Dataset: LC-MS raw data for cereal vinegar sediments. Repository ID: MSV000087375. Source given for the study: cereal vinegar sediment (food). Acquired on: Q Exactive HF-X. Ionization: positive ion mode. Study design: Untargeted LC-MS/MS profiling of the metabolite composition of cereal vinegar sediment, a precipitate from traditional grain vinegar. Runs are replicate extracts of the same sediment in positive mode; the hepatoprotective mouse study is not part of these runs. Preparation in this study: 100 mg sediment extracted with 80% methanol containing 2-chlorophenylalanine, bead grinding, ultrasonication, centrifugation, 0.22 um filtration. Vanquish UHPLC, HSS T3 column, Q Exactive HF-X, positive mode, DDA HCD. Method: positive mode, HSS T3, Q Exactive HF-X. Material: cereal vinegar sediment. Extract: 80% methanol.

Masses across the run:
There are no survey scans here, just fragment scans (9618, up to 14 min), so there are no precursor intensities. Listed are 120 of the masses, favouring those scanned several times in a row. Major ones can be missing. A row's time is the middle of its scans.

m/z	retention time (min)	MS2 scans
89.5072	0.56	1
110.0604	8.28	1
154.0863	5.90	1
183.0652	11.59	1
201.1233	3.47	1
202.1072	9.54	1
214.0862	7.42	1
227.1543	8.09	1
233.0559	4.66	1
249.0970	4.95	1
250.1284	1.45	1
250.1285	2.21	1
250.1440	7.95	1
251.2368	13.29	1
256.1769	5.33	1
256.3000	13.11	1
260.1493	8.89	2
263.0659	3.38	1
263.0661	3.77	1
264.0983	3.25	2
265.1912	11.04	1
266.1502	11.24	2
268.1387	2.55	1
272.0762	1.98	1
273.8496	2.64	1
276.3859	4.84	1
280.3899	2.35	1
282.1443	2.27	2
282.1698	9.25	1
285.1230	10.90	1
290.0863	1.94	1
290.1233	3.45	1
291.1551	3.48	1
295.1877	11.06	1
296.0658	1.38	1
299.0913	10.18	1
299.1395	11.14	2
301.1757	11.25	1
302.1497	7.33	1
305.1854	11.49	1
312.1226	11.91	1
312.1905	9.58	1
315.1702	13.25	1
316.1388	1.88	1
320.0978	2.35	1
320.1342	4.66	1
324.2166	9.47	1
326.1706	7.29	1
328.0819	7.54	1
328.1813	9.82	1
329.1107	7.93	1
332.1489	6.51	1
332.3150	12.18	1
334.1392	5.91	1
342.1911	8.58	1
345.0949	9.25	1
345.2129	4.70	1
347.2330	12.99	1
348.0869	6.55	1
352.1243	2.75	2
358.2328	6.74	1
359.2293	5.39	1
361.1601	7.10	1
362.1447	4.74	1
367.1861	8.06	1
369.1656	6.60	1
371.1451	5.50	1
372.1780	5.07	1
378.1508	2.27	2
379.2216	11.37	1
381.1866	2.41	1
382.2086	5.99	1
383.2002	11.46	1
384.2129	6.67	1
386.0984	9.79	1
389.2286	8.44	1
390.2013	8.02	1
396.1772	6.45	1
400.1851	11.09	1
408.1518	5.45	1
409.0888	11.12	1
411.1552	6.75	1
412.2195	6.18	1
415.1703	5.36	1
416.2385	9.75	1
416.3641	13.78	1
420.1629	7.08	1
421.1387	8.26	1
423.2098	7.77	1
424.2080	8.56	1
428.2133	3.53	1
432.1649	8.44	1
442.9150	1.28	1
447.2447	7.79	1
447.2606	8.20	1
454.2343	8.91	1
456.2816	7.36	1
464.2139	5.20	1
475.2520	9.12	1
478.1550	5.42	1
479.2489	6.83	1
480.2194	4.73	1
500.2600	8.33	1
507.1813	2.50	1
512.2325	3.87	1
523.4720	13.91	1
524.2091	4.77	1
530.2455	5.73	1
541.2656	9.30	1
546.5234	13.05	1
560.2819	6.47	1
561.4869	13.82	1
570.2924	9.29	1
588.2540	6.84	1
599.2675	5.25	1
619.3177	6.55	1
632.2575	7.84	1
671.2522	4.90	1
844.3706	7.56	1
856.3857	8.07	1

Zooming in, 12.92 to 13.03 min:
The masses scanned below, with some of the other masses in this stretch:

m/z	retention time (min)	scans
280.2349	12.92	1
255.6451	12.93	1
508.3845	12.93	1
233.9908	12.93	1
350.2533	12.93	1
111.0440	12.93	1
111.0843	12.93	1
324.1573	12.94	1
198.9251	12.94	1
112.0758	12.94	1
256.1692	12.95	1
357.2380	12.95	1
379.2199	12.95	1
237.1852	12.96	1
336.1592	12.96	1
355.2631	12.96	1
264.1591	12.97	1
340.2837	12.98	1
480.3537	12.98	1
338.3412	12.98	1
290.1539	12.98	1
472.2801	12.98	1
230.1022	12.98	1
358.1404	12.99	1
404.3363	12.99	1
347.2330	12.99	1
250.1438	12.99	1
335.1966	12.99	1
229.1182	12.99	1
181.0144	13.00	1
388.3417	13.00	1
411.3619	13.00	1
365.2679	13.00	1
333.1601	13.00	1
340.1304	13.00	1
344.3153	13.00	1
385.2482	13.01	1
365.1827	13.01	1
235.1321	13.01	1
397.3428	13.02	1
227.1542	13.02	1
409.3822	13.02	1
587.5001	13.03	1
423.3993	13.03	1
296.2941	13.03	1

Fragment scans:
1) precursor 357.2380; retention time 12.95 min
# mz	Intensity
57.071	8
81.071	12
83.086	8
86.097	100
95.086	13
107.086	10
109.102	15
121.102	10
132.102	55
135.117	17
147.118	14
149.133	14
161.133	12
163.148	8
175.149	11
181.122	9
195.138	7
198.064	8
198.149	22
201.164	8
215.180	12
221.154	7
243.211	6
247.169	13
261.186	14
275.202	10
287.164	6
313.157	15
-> Ranked ion formulas (unconfirmed): C18H33N2O5+, score 0.56. If right, neutral C18H32N2O5, [M+H]+. Under C18H33N2O5+: assigned ions: 261.186 C17H25O2+, 221.154 C14H21O2+, 215.180 C16H23+, 198.149 C11H20NO2+, 195.138 C12H19O2+, 181.122 C11H17O2+, 175.149 C13H19+, 163.148 C12H19+, 161.133 C12H17+, 149.133 C11H17+, 147.118 C11H15+, 135.117 C10H15+, 132.102 C6H14NO2+, 121.102 C9H13+, 109.102 C8H13+, 107.086 C8H11+, 95.086 C7H11+, 86.097 C5H12N+, 83.086 C6H11+, 81.071 C6H9+, 57.071 C4H9+. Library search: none.

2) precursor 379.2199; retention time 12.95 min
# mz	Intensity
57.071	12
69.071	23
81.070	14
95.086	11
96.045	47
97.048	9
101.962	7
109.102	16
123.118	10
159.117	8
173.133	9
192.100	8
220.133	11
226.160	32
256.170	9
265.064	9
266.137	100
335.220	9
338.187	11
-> Small ions: 173.133 C13H17+, 159.117 C12H15+, 123.118 C9H15+, 109.102 C8H13+, 96.045 C5H6NO+, 95.086 C7H11+, 81.070 C6H9+, 69.071 C5H9+, 57.071 C4H9+. No confident formula. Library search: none.

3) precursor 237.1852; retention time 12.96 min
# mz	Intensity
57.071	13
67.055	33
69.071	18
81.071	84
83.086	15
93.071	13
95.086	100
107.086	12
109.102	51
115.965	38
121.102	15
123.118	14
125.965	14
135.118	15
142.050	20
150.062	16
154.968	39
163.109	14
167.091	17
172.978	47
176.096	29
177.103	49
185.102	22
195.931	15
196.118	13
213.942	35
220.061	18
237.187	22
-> Ion formula C15H25O2+; adduct and structure open.

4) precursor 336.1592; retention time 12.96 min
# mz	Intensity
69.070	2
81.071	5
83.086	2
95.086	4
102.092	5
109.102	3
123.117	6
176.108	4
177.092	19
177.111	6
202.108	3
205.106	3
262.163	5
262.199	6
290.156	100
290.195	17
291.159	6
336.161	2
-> Best ion formula, uncertain: C21H22NO3+.
Annotated peaks:
- 336.161 C21H22NO3+ precursor
- 290.156 C20H20NO+ (CH2O2 lost)
- 177.092 C11H13O2+
- 176.108 C11H14NO+
- 123.117 C9H15+
- 102.092 C5H12NO+
- 81.071 C6H9+

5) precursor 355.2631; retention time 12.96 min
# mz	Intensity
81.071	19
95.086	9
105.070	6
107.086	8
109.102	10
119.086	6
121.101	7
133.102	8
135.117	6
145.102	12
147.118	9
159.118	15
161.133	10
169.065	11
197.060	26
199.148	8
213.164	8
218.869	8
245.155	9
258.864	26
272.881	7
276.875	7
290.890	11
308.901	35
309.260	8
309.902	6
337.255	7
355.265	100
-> Neutral losses: H2O to 337.255, CH2O2 to 309.260. Small ions: 161.133 C12H17+, 159.118 C12H15+, 147.118 C11H15+, 145.102 C11H13+, 135.117 C10H15+, 133.102 C10H13+, 121.101 C9H13+, 119.086 C9H11+, 109.102 C8H13+, 107.086 C8H11+, 105.070 C8H9+, 95.086 C7H11+, 81.071 C6H9+. No confident formula. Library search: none.

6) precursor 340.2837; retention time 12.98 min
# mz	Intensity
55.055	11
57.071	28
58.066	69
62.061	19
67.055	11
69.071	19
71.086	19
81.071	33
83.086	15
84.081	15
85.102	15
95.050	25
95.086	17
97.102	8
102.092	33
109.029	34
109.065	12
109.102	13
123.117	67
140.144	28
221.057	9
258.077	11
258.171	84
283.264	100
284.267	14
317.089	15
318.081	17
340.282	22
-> Best ion formula, uncertain: C20H38NO3+.
Annotated peaks:
- 283.264 C18H35O2+ (C2H3NO lost)
- 140.144 C9H18N+
- 123.117 C9H15+
- 109.102 C8H13+
- 109.065 C7H9O+
- 109.029 C6H5O2+
- 102.092 C5H12NO+
- 97.102 C7H13+
- 95.086 C7H11+
- 95.050 C6H7O+
- 85.102 C6H13+
- 84.081 C5H10N+
- 83.086 C6H11+
- 81.071 C6H9+
- 71.086 C5H11+
- 69.071 C5H9+
- 67.055 C5H7+
- 62.061 C2H8NO+
- 58.066 C3H8N+
- 57.071 C4H9+
- 55.055 C4H7+
Candidates for C20H37NO3 [M+H]+, with the chance of each:
- (2,2,6,6-tetramethylpiperidin-4-yl) 10-oxoundecanoate, CC(=O)CCCCCCCCC(=O)OC1CC(C)(C)NC(C)(C)C1, p=10%
- CCCCCCCCCC(=O)C(=O)OC1CC(C)(C)NC(C)(C)C1 (in silico), p=4%
- something else, p=86%

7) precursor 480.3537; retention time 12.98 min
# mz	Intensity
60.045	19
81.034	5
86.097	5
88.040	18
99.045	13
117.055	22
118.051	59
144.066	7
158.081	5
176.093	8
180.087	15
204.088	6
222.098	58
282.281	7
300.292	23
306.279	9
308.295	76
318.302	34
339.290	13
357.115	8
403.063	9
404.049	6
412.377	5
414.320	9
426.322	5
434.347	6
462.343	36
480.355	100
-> Best ion formula, uncertain: C24H50NO8+.
Annotated peaks:
- 480.355 C24H50NO8+ precursor
- 426.322 C24H44NO5+ (3 H2O lost)
- 339.290 C21H39O3+
- 318.302 C18H40NO3+
- 300.292 C18H38NO2+
- 282.281 C18H36NO+
- 222.098 C8H16NO6+
- 204.088 C8H14NO5+
- 180.087 C6H14NO5+
- 176.093 C7H14NO4+
- 144.066 C6H10NO3+
- 118.051 C4H8NO3+
- 117.055 C5H9O3+
- 99.045 C5H7O2+
- 88.040 C3H6NO2+
- 86.097 C5H12N+
- 81.034 C5H5O+
- 60.045 C2H6NO+

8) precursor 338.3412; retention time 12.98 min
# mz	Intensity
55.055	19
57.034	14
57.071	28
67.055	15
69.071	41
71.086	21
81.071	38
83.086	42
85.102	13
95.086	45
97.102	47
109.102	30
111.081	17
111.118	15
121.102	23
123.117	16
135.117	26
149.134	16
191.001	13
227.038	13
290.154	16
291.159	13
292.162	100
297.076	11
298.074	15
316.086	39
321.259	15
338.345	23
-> Ion formula C22H44NO+; adduct and structure open.
Annotated peaks:
- 338.345 C22H44NO+ precursor
- 149.134 C11H17+
- 135.117 C10H15+
- 123.117 C9H15+
- 121.102 C9H13+
- 111.118 C8H15+
- 111.081 C7H11O+
- 109.102 C8H13+
- 97.102 C7H13+
- 95.086 C7H11+
- 85.102 C6H13+
- 83.086 C6H11+
- 81.071 C6H9+
- 71.086 C5H11+
- 69.071 C5H9+
- 67.055 C5H7+
- 57.071 C4H9+
- 57.034 C3H5O+
- 55.055 C4H7+

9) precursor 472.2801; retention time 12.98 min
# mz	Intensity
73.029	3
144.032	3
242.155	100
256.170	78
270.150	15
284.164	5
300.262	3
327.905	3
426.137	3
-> Ranked ion formulas (unconfirmed): C26H38N3O5+, score 0.37. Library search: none.

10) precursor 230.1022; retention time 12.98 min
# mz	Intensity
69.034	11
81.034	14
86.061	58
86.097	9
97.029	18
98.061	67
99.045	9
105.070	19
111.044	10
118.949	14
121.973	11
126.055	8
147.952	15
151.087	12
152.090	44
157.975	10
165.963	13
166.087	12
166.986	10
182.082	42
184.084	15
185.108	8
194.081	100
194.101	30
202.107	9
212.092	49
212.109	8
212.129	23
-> Ion formula C10H16NO5+; adduct and structure open.
Annotated peaks:
- 212.092 C10H14NO4+ (H2O lost)
- 202.107 C9H16NO4+ (CO lost)
- 194.081 C10H12NO3+ (2 H2O lost)
- 182.082 C9H12NO3+ (CH4O2 lost)
- 166.087 C9H12NO2+ (CH2O2 + H2O lost)
- 126.055 C6H8NO2+
- 111.044 C6H7O2+
- 105.070 C8H9+
- 99.045 C5H7O2+
- 98.061 C5H8NO+
- 97.029 C5H5O2+
- 86.097 C5H12N+
- 86.061 C4H8NO+
- 81.034 C5H5O+
- 69.034 C4H5O+

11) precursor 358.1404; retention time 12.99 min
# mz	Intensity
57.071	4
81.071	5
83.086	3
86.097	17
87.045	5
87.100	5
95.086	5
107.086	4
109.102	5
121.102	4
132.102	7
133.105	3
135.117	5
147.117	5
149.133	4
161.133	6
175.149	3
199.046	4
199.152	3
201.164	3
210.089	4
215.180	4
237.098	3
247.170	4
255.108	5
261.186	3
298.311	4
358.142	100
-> Small ions: 161.133 C12H17+, 149.133 C11H17+, 147.117 C11H15+, 135.117 C10H15+, 132.102 C6H14NO2+, 121.102 C9H13+, 109.102 C8H13+, 107.086 C8H11+, 95.086 C7H11+, 87.045 C4H7O2+, 86.097 C5H12N+, 83.086 C6H11+, 81.071 C6H9+, 57.071 C4H9+. Often a marker: 86.097 (leucine or isoleucine immonium); isomers are possible. No confident formula. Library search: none.

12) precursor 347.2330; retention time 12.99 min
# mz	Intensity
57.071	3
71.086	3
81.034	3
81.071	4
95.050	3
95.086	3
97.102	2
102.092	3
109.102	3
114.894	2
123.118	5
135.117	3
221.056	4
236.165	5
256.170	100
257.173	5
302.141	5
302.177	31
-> Neutral losses: C2H7N to 302.177, C3H9NO2 to 256.170. Ranked ion formulas (unconfirmed): C20H31N2O3+, score 0.84. If right, neutral C20H30N2O3, [M+H]+. Under C20H31N2O3+: assigned product ions: 302.177 C18H24NO3+, 256.170 C17H22NO+, 236.165 C14H22NO2+, 123.118 C9H15+. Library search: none.

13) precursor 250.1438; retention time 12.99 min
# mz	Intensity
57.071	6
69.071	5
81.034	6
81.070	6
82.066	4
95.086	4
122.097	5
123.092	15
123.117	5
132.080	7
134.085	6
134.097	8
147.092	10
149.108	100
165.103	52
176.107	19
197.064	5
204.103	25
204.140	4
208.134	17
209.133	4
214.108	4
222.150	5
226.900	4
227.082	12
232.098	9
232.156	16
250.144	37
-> Best ion formula, uncertain: C14H20NO3+. This ion alone may not settle the call. Some main peaks are unassigned, so the spectrum may be mixed.

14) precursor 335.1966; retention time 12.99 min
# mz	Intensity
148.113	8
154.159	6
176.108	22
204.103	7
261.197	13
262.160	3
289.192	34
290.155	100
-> Best ion formula, uncertain: C18H27N2O4+.

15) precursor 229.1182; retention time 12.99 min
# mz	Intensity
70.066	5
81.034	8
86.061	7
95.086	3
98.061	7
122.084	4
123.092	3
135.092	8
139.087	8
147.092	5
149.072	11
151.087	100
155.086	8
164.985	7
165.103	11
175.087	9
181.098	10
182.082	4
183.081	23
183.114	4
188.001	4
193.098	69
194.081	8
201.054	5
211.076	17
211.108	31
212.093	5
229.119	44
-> Likely formula C10H16N2O4 ([M+H]+, ion C10H17N2O4+).
Annotated peaks:
- 229.119 C10H17N2O4+ precursor
- 212.093 C10H14NO4+ (NH3 lost)
- 211.108 C10H15N2O3+ (H2O lost)
- 194.081 C10H12NO3+ (H2O + NH3 lost)
- 193.098 C10H13N2O2+ (2 H2O lost)
- 181.098 C9H13N2O2+ (CH4O2 lost)
- 175.087 C10H11N2O+ (3 H2O lost)
- 165.103 C9H13N2O+ (CH2O2 + H2O lost)
- 151.087 C8H11N2O+ (C2H6O3 lost)
- 149.072 C8H9N2O+
- 147.092 C9H11N2+
- 139.087 C7H11N2O+ (C3H6O3 lost)
- 135.092 C8H11N2+ (C2H6O4 lost)
- 98.061 C5H8NO+
- 86.061 C4H8NO+
- 81.034 C5H5O+
- 70.066 C4H8N+

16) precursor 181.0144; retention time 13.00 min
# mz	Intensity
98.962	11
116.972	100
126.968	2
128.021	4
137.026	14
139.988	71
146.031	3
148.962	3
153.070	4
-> Reads as inorganic or metal-containing ion.

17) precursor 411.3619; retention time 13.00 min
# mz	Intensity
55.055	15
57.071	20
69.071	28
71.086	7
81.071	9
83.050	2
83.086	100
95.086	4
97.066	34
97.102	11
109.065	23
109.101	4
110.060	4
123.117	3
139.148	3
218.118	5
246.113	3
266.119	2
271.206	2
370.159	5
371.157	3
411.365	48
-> Tentatively Stigmasta-4,22-dien-3-one, CCC(C=CC(C)C1CCC2C3CCC4=CC(=O)CCC4(C)C3CCC12C)C(C)C (C29H46O, [M+H]+).
Annotated peaks:
- 411.365 C29H47O+ precursor
- 109.065 C7H9O+
- 97.102 C7H13+
- 97.066 C6H9O+
- 95.086 C7H11+
- 83.086 C6H11+
- 81.071 C6H9+
- 71.086 C5H11+
- 69.071 C5H9+
- 57.071 C4H9+
- 55.055 C4H7+
Candidates for C29H46O [M+H]+, with the chance of each:
- Stigmasta-4,22-dien-3-one, CCC(C=CC(C)C1CCC2C3CCC4=CC(=O)CCC4(C)C3CCC12C)C(C)C, p=58%
- something else, p=42%

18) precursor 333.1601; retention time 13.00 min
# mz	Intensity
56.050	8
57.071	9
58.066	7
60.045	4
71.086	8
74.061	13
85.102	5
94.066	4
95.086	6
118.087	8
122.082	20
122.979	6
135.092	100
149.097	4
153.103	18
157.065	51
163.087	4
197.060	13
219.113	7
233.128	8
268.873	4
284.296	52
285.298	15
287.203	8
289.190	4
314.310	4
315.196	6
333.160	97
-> Small ions: 153.103 C8H13N2O+, 135.092 C8H11N2+, 122.082 C4H12NO3+, 118.087 C5H12NO2+, 95.086 C7H11+, 74.061 C3H8NO+, 71.086 C5H11+, 58.066 C3H8N+, 57.071 C4H9+, 56.050 C3H6N+. No confident formula. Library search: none.

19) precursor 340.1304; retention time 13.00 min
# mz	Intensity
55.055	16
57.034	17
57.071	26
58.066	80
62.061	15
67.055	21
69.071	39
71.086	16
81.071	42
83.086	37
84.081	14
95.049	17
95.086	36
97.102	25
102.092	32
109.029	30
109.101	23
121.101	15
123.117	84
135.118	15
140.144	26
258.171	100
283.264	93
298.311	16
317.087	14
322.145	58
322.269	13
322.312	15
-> Small ions: 140.144 C9H18N+, 135.118 C10H15+, 123.117 C9H15+, 121.101 C9H13+, 109.101 C8H13+, 109.029 C6H5O2+, 102.092 C5H12NO+, 97.102 C7H13+, 95.086 C7H11+, 95.049 C6H7O+, 84.081 C5H10N+, 83.086 C6H11+, 81.071 C6H9+, 71.086 C5H11+, 69.071 C5H9+, 67.055 C5H7+, 62.061 C2H8NO+, 58.066 C3H8N+, 57.071 C4H9+, 57.034 C3H5O+, 55.055 C4H7+. No confident formula. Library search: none.

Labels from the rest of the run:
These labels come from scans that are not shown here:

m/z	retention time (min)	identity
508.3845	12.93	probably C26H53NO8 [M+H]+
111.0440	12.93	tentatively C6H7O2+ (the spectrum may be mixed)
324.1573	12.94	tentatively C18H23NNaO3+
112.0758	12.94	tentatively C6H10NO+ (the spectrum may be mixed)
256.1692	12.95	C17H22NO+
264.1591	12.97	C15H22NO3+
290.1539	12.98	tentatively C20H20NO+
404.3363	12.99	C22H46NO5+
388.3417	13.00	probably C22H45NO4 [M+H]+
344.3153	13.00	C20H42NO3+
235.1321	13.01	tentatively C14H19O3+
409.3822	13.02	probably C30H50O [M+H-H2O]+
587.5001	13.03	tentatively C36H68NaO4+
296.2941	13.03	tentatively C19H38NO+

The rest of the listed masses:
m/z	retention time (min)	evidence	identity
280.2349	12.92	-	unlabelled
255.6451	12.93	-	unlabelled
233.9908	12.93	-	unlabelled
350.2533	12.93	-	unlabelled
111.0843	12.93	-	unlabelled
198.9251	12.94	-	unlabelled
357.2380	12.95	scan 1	unlabelled
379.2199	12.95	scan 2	unlabelled
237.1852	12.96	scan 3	probably C15H25O2+
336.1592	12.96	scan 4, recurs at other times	tentatively C21H22NO3+ (perhaps background, or a peak's tail)
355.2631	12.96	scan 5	unlabelled
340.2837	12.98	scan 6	tentatively C20H38NO3+
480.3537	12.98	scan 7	tentatively C24H50NO8+
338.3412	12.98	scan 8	C22H44NO+
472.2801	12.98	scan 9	unlabelled
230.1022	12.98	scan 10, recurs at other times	C10H16NO5+ (perhaps background, or a peak's tail)
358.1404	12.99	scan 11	unlabelled
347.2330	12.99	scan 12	unlabelled
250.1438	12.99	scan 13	tentatively C14H20NO3+ (the spectrum may be mixed)
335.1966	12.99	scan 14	tentatively C18H27N2O4+
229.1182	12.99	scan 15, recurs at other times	probably C10H16N2O4 [M+H]+ (perhaps background, or a peak's tail)
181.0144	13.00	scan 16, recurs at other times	probably an inorganic or metal-containing ion (perhaps background, or a peak's tail)
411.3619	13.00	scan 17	tentatively Stigmasta-4,22-dien-3-one, C29H46O [M+H]+
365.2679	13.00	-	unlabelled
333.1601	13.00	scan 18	unlabelled
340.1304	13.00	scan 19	unlabelled
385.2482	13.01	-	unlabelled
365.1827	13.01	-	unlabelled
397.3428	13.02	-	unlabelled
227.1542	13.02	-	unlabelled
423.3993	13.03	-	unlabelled